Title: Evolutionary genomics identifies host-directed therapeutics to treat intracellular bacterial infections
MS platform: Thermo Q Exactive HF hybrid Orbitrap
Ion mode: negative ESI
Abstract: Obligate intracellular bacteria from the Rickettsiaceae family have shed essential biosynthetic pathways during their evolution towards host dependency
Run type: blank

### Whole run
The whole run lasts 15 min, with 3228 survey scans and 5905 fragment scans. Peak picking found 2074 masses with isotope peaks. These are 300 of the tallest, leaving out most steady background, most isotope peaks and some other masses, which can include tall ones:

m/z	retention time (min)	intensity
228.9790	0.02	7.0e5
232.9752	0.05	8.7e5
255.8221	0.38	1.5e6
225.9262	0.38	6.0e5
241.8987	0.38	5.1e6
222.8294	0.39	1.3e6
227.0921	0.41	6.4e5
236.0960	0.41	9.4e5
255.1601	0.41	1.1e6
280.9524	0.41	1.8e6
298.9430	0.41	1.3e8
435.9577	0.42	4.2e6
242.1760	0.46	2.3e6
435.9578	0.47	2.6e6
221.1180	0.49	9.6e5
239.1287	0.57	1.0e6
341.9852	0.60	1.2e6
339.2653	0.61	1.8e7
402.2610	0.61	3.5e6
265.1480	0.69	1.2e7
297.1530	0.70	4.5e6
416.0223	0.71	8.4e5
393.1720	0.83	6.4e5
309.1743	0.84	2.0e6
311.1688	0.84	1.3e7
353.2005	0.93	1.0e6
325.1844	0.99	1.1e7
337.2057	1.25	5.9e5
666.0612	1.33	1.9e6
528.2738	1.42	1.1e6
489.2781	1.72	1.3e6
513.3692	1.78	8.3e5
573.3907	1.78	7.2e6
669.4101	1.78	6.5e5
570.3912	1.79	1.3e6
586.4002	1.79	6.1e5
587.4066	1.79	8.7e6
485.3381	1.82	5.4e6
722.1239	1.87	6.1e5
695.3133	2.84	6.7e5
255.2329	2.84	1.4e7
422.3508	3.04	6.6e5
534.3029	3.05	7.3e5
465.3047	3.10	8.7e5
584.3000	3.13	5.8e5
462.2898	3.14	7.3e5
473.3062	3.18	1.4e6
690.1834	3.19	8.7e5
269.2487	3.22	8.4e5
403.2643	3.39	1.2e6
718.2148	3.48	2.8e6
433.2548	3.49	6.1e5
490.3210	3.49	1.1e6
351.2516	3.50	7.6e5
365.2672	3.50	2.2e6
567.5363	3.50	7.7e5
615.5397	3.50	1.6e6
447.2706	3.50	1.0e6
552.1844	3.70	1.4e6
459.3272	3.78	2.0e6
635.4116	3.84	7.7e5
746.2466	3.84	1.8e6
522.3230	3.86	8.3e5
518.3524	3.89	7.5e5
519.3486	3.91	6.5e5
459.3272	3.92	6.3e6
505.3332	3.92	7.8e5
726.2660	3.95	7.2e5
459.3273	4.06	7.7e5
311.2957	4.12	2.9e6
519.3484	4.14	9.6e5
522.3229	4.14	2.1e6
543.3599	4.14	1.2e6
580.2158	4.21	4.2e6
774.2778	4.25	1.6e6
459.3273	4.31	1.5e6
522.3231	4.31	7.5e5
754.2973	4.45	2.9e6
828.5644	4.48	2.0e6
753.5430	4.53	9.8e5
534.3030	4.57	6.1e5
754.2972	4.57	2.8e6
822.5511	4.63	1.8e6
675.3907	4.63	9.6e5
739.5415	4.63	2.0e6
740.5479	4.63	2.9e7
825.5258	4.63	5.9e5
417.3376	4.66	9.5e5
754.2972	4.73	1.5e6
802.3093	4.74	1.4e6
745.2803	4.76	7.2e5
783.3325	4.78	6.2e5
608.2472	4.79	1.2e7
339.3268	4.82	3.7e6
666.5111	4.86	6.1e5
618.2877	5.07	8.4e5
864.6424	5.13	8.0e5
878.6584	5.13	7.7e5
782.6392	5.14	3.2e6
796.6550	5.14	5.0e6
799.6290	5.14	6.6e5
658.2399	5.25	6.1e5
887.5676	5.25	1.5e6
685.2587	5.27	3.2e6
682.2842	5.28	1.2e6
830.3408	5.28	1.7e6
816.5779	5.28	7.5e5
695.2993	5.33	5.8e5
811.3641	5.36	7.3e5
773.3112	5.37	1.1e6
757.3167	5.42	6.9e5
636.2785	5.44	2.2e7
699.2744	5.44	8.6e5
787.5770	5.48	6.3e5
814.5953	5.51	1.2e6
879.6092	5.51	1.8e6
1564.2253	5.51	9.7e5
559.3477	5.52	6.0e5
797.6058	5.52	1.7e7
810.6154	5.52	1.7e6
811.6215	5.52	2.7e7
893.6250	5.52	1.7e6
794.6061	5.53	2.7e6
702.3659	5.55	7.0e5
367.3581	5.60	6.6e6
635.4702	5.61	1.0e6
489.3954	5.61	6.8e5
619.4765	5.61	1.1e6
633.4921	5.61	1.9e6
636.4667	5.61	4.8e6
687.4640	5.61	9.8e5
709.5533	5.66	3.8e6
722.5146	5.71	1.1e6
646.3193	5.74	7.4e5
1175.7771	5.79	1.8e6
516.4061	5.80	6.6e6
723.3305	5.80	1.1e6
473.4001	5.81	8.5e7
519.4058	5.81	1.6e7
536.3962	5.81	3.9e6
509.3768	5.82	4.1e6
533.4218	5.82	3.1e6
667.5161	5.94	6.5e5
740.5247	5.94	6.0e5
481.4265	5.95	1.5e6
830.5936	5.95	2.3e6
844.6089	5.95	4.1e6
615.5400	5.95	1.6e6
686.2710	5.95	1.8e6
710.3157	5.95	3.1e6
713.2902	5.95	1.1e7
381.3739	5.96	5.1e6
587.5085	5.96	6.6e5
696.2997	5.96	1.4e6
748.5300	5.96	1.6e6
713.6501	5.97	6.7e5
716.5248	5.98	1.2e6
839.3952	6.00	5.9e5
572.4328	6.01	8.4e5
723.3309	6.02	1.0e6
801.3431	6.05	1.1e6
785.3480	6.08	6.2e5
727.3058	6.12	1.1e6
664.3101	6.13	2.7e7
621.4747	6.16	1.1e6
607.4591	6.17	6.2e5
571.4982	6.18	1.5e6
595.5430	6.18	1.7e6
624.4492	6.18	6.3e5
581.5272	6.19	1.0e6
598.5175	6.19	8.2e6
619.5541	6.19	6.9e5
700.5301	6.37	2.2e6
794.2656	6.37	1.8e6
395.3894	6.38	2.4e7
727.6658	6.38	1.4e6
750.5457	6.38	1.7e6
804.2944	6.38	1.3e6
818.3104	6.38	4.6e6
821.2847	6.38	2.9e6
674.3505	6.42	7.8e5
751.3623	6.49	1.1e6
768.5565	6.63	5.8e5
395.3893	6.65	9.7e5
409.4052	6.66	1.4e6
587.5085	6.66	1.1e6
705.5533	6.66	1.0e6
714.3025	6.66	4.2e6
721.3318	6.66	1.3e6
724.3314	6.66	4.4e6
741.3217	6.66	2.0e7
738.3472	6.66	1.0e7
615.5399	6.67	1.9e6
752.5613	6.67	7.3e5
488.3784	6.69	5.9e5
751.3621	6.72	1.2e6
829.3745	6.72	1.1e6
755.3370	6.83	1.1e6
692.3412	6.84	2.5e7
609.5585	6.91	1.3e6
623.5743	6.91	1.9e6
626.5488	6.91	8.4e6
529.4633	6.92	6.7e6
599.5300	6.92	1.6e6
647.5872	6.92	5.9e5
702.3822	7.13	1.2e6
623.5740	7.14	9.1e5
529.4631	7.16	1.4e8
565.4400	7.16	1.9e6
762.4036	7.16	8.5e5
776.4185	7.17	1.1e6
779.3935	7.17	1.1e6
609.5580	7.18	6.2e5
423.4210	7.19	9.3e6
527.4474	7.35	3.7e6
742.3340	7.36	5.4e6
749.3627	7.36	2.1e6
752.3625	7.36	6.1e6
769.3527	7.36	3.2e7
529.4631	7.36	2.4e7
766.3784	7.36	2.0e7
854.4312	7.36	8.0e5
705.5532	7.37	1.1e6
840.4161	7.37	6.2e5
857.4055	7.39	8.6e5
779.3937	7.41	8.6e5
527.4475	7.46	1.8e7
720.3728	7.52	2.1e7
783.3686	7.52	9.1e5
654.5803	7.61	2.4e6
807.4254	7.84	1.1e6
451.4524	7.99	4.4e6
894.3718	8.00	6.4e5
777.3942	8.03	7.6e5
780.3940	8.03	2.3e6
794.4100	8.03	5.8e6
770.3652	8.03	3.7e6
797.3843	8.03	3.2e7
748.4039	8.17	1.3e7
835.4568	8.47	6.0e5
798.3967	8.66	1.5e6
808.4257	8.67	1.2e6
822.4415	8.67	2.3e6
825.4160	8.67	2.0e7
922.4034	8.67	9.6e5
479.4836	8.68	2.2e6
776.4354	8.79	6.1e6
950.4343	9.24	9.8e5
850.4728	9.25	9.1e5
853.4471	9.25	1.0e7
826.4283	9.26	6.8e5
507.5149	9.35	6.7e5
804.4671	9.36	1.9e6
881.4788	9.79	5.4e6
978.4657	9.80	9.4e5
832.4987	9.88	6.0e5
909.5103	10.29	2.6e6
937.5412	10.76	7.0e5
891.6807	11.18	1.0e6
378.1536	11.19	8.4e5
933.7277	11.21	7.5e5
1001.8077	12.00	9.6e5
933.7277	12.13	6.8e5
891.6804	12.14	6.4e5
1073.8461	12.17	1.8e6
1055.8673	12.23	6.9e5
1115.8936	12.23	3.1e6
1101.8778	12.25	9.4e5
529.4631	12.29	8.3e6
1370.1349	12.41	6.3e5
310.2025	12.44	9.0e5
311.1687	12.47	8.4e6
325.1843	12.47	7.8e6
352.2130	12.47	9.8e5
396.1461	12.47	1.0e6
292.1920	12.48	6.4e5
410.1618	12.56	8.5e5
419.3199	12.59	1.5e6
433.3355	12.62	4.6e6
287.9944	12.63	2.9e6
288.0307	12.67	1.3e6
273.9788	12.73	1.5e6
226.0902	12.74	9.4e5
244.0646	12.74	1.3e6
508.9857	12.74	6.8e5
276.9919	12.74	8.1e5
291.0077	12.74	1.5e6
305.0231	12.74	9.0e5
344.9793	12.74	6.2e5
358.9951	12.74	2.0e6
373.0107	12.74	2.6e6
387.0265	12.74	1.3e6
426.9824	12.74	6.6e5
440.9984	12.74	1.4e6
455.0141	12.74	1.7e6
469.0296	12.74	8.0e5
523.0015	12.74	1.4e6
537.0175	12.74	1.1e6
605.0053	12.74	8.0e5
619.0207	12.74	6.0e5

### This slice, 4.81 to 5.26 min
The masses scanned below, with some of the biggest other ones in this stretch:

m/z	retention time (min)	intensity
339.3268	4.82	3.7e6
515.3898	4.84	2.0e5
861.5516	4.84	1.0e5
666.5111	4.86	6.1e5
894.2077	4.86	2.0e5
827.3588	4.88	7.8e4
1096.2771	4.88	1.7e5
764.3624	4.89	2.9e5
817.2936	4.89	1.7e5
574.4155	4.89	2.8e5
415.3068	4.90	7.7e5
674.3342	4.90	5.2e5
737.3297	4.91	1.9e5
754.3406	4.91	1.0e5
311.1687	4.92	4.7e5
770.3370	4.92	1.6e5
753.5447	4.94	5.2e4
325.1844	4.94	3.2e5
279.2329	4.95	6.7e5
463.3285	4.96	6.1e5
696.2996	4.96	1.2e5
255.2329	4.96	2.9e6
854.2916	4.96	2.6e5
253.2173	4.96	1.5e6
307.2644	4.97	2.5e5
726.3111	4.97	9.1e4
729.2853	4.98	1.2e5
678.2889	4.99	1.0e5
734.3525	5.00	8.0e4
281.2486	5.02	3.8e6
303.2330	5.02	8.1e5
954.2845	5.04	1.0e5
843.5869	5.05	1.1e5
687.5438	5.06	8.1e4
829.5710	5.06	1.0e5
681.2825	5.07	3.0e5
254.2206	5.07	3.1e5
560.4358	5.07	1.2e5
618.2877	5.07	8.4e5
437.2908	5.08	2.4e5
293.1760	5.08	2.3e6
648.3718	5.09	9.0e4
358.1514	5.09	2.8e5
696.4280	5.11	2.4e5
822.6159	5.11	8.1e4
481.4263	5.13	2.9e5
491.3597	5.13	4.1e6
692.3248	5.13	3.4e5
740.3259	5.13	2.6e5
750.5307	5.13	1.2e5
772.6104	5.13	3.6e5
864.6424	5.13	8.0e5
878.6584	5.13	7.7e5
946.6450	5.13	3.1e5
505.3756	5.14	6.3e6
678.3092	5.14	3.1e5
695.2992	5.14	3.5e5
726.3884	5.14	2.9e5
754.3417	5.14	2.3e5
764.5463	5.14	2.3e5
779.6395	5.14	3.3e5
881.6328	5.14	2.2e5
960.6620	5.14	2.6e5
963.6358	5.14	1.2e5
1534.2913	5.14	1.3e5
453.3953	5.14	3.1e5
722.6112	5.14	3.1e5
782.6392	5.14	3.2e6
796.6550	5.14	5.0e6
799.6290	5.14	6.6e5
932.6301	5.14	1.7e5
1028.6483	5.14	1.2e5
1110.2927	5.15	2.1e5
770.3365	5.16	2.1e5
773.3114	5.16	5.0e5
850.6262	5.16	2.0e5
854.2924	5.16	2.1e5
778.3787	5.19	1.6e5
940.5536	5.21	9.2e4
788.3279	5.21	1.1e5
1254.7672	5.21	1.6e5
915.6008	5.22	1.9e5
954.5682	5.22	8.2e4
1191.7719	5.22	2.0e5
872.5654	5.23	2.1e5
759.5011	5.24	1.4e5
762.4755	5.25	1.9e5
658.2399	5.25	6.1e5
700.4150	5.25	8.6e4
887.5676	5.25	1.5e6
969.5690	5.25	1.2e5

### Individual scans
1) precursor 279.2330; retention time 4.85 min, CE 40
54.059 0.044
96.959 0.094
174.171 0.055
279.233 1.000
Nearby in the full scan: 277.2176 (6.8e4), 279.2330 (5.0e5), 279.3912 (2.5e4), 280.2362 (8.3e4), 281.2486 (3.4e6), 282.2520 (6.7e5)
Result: Ion formula probably C18H31O2-.

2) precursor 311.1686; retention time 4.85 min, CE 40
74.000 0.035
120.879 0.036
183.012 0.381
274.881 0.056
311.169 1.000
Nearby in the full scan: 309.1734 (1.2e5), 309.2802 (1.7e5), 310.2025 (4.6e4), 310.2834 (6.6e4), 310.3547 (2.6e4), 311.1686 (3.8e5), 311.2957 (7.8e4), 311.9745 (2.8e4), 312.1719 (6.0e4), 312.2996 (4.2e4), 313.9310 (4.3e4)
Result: Ion formula probably C17H27O3S-. Confidence 0.62.
Peak assignments: m/z 183.012 C8H7O3S- | m/z 311.169 C17H27O3S- (precursor)
Structure candidates for C17H28O3S [M-H]-, most likely first: 28% C11-LAS, CCCCCCC(CCCC)c1ccc(S(=O)(=O)O)cc1 | 7% 4-undecan-3-ylbenzenesulfonic acid, CCCCCCCCC(CC)c1ccc(S(=O)(=O)O)cc1 | 65% something else

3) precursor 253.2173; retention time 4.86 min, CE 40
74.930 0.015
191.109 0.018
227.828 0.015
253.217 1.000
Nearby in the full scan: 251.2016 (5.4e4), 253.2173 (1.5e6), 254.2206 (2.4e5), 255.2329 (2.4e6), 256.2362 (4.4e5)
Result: Ion formula probably C16H29O2-.

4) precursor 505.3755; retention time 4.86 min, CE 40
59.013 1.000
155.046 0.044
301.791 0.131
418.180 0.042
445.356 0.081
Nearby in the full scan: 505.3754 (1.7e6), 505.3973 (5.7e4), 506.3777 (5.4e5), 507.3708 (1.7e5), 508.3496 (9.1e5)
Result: Candidate ion formulas, none certain: C28H49N4O4-, score 0.21. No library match.

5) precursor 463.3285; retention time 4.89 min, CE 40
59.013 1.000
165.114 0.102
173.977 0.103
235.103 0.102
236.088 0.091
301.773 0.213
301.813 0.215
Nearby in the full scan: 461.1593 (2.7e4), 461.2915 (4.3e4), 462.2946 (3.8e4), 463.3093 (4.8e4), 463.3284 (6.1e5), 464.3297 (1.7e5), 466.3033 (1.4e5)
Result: Ion formula probably C24H47O8-. A better scan would help confirm this.

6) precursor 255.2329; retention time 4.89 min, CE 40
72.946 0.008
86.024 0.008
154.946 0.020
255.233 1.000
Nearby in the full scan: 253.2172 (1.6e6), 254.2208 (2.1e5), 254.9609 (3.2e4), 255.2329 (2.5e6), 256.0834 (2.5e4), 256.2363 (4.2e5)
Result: Ion formula probably C16H31O2-.

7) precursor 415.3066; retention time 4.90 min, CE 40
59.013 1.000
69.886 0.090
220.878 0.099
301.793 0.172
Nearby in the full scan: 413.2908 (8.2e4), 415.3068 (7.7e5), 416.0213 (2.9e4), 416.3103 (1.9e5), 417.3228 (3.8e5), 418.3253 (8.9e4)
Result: Ion formula probably C23H43O6-.

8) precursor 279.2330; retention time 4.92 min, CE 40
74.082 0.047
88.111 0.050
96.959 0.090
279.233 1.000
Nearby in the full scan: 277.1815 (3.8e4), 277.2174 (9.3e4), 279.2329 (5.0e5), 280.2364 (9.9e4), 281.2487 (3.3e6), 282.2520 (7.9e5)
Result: Ion formula probably C18H31O2-.

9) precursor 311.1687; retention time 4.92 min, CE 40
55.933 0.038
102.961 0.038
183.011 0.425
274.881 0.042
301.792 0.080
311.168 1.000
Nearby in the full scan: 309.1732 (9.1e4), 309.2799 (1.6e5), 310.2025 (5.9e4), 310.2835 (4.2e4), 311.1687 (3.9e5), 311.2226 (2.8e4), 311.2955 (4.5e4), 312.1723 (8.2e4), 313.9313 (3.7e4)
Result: Ion formula C17H27O3S-; adduct and structure open. A better scan would help confirm this.

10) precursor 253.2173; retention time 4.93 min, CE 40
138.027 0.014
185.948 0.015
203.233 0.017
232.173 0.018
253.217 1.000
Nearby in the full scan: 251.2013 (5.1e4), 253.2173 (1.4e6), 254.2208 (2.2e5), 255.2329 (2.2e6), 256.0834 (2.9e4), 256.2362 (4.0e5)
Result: Ion formula probably C16H29O2-.

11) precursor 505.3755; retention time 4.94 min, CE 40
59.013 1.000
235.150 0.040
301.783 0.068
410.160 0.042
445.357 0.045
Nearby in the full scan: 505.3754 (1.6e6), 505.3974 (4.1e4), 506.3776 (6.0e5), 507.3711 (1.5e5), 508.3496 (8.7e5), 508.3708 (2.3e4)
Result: Candidate ion formulas, none certain: C28H49N4O4-, score 0.47. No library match.

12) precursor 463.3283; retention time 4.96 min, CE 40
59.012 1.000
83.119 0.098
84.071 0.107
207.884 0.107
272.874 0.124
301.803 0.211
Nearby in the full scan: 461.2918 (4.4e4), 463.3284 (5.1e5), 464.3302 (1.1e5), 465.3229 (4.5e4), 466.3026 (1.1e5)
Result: Ion formula probably C24H47O8-. A better scan would help confirm this.

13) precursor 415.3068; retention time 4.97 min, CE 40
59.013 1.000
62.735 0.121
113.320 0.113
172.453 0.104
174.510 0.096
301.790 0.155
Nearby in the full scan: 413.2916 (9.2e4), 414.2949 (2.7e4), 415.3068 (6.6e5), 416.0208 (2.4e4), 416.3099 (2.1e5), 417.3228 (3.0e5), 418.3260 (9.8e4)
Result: Ion formula probably C23H43O6-. A better scan would help confirm this.

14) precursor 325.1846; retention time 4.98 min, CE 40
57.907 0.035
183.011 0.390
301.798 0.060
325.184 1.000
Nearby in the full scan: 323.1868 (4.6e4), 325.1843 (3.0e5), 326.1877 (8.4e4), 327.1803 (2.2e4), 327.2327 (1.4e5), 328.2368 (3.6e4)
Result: Ion formula probably C18H29O3S-. Confidence 0.68. Class: Benzene and substituted derivatives.
Peak assignments: m/z 183.011 C8H7O3S- | m/z 325.184 C18H29O3S- (precursor)

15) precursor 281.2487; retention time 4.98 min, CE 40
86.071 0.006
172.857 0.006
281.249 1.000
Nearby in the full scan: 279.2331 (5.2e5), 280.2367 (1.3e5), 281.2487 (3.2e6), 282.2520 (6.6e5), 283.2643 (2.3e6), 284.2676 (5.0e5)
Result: Ion formula probably C18H33O2-. A better scan would help confirm this.

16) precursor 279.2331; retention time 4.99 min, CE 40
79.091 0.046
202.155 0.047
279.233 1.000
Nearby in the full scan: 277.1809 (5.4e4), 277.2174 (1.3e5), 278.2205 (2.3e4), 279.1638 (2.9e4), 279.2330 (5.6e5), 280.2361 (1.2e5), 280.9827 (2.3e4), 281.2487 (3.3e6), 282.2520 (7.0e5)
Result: Ion formula probably C18H31O2-. A better scan would help confirm this.

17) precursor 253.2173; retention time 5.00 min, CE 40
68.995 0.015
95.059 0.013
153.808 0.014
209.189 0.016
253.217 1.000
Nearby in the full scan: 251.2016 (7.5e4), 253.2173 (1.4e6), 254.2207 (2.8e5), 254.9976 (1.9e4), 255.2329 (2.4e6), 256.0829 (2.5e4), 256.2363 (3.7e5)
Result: Likely formula C16H30O2 ([M-H]-, ion C16H29O2-).

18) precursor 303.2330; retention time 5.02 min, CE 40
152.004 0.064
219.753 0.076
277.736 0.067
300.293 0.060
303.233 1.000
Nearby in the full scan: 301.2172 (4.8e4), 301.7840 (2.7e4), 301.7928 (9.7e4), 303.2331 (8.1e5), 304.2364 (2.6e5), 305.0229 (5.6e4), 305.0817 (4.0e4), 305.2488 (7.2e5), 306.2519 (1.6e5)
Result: Ion formula C20H31O2-; adduct and structure open. A better scan would help confirm this.

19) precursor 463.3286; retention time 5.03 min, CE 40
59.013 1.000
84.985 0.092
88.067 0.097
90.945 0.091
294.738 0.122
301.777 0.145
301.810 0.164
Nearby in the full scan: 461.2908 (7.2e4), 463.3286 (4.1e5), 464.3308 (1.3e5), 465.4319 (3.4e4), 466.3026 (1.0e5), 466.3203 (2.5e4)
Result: Ion formula probably C24H47O8-. A better scan would help confirm this.

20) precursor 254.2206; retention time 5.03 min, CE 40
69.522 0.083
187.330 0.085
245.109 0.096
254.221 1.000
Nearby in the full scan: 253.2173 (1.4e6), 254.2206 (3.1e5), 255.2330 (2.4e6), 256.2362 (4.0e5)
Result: Ion formula probably C16H29O2-. What was isolated is the M+1 isotope of that ion.

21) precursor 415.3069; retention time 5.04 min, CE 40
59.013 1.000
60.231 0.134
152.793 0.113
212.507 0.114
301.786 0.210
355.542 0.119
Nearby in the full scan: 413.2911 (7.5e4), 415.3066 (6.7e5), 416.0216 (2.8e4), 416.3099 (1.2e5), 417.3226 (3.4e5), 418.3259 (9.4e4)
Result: Ion formula probably C23H43O6-. A better scan would help confirm this.

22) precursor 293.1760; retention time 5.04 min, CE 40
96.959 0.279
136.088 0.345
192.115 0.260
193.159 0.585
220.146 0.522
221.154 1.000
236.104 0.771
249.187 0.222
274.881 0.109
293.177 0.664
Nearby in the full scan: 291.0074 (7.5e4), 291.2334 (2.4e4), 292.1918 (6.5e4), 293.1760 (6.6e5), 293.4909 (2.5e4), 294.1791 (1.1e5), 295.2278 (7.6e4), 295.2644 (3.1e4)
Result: Ion formula probably C17H25O4-. The call may need more than this one scan.

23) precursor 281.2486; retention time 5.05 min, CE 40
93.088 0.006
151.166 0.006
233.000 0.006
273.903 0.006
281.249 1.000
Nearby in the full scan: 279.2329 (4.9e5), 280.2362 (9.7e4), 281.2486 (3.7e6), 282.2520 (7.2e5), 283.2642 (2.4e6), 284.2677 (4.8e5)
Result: Ion formula probably C18H33O2-.

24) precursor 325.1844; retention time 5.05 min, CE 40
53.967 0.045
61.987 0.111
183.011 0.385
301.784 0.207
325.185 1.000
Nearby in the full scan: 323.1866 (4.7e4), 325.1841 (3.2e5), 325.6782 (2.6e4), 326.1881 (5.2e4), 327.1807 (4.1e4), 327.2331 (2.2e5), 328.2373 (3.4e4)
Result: Ion formula C18H29O3S-; adduct and structure open. A better scan would help confirm this.

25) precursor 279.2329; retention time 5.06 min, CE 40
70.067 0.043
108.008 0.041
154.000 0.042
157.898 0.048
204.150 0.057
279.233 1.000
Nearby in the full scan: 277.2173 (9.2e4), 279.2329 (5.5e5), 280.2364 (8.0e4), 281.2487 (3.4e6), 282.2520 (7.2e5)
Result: Ion formula probably C18H31O2-. A better scan would help confirm this.

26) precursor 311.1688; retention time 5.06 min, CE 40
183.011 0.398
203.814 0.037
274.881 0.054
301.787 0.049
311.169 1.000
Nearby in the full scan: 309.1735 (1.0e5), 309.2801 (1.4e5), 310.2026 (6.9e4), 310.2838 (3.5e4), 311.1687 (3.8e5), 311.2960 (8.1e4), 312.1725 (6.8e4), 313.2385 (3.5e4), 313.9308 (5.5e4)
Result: Likely formula C17H28O3S ([M-H]-, ion C17H27O3S-). Confidence 0.93. Class: Benzene and substituted derivatives. A better scan would help confirm this.
Peak assignments: m/z 183.011 C8H7O3S- | m/z 311.169 C17H27O3S- (precursor)
Structure candidates for C17H28O3S [M-H]-, most likely first: 12% 4-undecan-3-ylbenzenesulfonic acid, CCCCCCCCC(CC)c1ccc(S(=O)(=O)O)cc1 | 10% 4-undecan-6-ylbenzenesulfonic acid, CCCCCC(CCCCC)c1ccc(S(=O)(=O)O)cc1 | 6% C11-LAS, CCCCCCC(CCCC)c1ccc(S(=O)(=O)O)cc1 | 6% 4-undecan-2-ylbenzenesulfonic acid, CCCCCCCCCC(C)c1ccc(S(=O)(=O)O)cc1 | 66% something else

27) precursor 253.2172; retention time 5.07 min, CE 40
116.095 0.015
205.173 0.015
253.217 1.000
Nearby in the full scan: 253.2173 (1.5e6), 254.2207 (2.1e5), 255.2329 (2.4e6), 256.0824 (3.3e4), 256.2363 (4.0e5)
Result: Ion formula probably C16H29O2-. A better scan would help confirm this.

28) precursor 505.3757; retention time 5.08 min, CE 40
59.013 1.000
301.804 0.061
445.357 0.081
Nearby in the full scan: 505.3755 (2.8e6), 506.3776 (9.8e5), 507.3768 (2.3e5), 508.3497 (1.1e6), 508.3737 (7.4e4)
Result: Ion formula probably C27H53O8-. A better scan would help confirm this.

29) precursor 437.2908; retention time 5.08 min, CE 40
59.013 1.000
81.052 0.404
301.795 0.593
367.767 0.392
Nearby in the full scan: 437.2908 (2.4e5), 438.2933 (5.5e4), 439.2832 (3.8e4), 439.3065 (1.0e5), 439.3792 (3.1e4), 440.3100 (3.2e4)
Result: Ion formula probably C25H41O6-. Much of the strong signal is not assigned to this ion.

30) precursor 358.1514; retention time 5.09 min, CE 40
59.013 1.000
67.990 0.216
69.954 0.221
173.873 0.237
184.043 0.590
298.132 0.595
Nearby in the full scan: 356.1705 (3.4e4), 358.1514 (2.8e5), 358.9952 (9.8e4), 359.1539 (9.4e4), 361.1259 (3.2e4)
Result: Ion formula probably C16H24NO8-.

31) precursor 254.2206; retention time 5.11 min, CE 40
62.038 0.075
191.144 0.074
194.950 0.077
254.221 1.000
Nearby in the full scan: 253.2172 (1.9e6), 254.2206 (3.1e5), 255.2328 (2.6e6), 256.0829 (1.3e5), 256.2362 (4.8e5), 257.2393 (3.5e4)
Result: Ion formula probably C16H29O2-. What was isolated is the M+1 isotope of that ion. Confidence 0.79.

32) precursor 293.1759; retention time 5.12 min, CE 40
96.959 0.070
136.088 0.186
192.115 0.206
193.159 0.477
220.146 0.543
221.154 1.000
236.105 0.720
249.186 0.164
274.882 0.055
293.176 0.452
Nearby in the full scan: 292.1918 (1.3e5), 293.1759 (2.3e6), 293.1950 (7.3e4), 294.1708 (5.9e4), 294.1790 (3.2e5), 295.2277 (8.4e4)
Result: Losses from the precursor: CO2 to 249.186. Candidate ion formulas, none certain: C17H25O4-, score 0.92. If C17H25O4-: assigned product ions: 249.186 C16H25O2-, 221.154 C14H21O2-, 193.159 C13H21O-. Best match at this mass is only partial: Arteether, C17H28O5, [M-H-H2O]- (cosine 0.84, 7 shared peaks).

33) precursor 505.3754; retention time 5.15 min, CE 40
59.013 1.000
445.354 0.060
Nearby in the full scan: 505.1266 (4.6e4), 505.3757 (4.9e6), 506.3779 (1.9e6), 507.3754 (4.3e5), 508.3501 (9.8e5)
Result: Ion formula probably C27H53O8-. A better scan would help confirm this.

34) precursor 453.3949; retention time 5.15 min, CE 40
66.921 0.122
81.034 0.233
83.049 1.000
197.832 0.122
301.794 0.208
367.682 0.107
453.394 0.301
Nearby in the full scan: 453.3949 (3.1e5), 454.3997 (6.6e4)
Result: Candidate ion formulas, none certain: C22H54N4O3P-, score 0.19. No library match.

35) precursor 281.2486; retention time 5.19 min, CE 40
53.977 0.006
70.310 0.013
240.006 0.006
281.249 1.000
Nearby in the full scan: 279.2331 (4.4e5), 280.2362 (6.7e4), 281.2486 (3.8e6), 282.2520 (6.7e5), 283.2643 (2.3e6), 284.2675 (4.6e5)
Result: Ion formula probably C18H33O2-. A better scan would help confirm this.

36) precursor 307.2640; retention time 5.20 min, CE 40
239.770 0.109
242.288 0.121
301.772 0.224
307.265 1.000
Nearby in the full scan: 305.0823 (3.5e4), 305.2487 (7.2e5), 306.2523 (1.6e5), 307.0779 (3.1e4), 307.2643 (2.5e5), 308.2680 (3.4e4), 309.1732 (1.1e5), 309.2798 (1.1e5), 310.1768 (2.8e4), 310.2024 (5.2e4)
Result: Ion formula probably C20H35O2-. May be an in-source fragment.

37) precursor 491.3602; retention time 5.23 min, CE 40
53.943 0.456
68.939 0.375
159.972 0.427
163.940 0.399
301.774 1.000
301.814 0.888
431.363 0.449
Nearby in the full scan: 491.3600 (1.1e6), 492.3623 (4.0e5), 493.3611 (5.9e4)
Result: Ion formula probably C26H51O8-. A better scan would help confirm this. Much of the strong signal is not assigned to this ion.

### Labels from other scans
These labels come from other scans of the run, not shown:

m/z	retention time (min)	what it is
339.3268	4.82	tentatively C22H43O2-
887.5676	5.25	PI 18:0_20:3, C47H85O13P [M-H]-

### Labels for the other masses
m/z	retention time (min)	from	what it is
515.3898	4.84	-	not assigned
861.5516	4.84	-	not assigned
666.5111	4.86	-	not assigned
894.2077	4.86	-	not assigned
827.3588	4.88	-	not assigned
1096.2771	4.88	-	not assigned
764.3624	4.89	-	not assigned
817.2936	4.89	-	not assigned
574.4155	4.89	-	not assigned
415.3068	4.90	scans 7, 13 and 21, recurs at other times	tentatively C23H43O6- (perhaps background, or a peak's tail)
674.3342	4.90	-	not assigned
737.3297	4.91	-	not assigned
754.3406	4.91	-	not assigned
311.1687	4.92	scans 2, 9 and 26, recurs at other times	probably C17H28O3S [M-H]- (perhaps background, or a peak's tail)
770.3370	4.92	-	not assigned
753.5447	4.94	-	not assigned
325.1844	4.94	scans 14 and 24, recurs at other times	tentatively C18H29O3S- (perhaps background, or a peak's tail)
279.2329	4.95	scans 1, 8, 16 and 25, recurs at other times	tentatively C18H31O2- (perhaps background, or a peak's tail)
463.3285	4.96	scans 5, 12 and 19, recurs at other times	tentatively C24H47O8- (perhaps background, or a peak's tail)
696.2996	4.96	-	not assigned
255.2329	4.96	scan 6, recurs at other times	tentatively C16H31O2- (perhaps background, or a peak's tail)
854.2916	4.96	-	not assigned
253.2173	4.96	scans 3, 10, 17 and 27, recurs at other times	probably C16H30O2 [M-H]- (perhaps background, or a peak's tail)
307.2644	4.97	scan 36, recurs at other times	tentatively C20H35O2- (perhaps background, or a peak's tail)
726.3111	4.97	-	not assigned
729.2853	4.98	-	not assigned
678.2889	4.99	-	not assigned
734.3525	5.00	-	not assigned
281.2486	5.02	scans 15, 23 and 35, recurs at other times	tentatively C18H33O2- (perhaps background, or a peak's tail)
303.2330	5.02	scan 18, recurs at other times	probably C20H31O2- (perhaps background, or a peak's tail)
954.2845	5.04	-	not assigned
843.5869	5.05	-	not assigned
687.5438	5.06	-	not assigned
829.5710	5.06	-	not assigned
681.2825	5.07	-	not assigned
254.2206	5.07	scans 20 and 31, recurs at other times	perhaps an isotope peak of C16H29O2- (perhaps background, or a peak's tail)
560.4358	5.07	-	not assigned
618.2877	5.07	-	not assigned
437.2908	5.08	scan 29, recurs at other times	tentatively C25H41O6- (the spectrum may be mixed) (perhaps background, or a peak's tail)
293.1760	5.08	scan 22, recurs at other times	tentatively C17H25O4- (perhaps background, or a peak's tail)
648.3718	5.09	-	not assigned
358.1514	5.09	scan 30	tentatively C16H24NO8-
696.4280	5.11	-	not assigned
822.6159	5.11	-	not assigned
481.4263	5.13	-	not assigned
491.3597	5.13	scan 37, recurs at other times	tentatively C26H51O8- (the spectrum may be mixed) (perhaps background, or a peak's tail)
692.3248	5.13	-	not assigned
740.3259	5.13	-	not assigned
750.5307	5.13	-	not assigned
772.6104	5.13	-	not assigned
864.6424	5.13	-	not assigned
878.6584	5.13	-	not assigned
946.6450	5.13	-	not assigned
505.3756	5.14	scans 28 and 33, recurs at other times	tentatively C27H53O8- (perhaps background, or a peak's tail)
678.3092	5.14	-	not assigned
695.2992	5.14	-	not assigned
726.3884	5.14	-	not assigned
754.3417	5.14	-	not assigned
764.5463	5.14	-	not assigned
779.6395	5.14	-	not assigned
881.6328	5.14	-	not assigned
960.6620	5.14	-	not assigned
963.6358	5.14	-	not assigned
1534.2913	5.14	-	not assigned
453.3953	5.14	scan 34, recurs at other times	not assigned (perhaps background, or a peak's tail)
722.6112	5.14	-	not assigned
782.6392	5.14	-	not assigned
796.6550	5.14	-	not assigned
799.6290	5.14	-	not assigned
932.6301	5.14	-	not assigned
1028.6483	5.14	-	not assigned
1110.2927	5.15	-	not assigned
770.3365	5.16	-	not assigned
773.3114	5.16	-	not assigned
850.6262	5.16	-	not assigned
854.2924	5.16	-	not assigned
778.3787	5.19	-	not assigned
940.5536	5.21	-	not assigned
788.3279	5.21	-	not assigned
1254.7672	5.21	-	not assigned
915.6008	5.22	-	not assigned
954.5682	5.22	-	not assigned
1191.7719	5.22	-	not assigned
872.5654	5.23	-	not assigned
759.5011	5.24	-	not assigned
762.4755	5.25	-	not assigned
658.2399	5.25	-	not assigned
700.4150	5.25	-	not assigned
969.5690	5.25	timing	probably [M-H+CH3COONa]- of the molecule that gives 887.5676 (PI 18:0_20:3)

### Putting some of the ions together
- At 5.25 min, 2 masses probably come from one molecule, PI 18:0_20:3 (C47H85O13P): 887.5676 [M-H]- and 969.5690 [M-H+CH3COONa]-.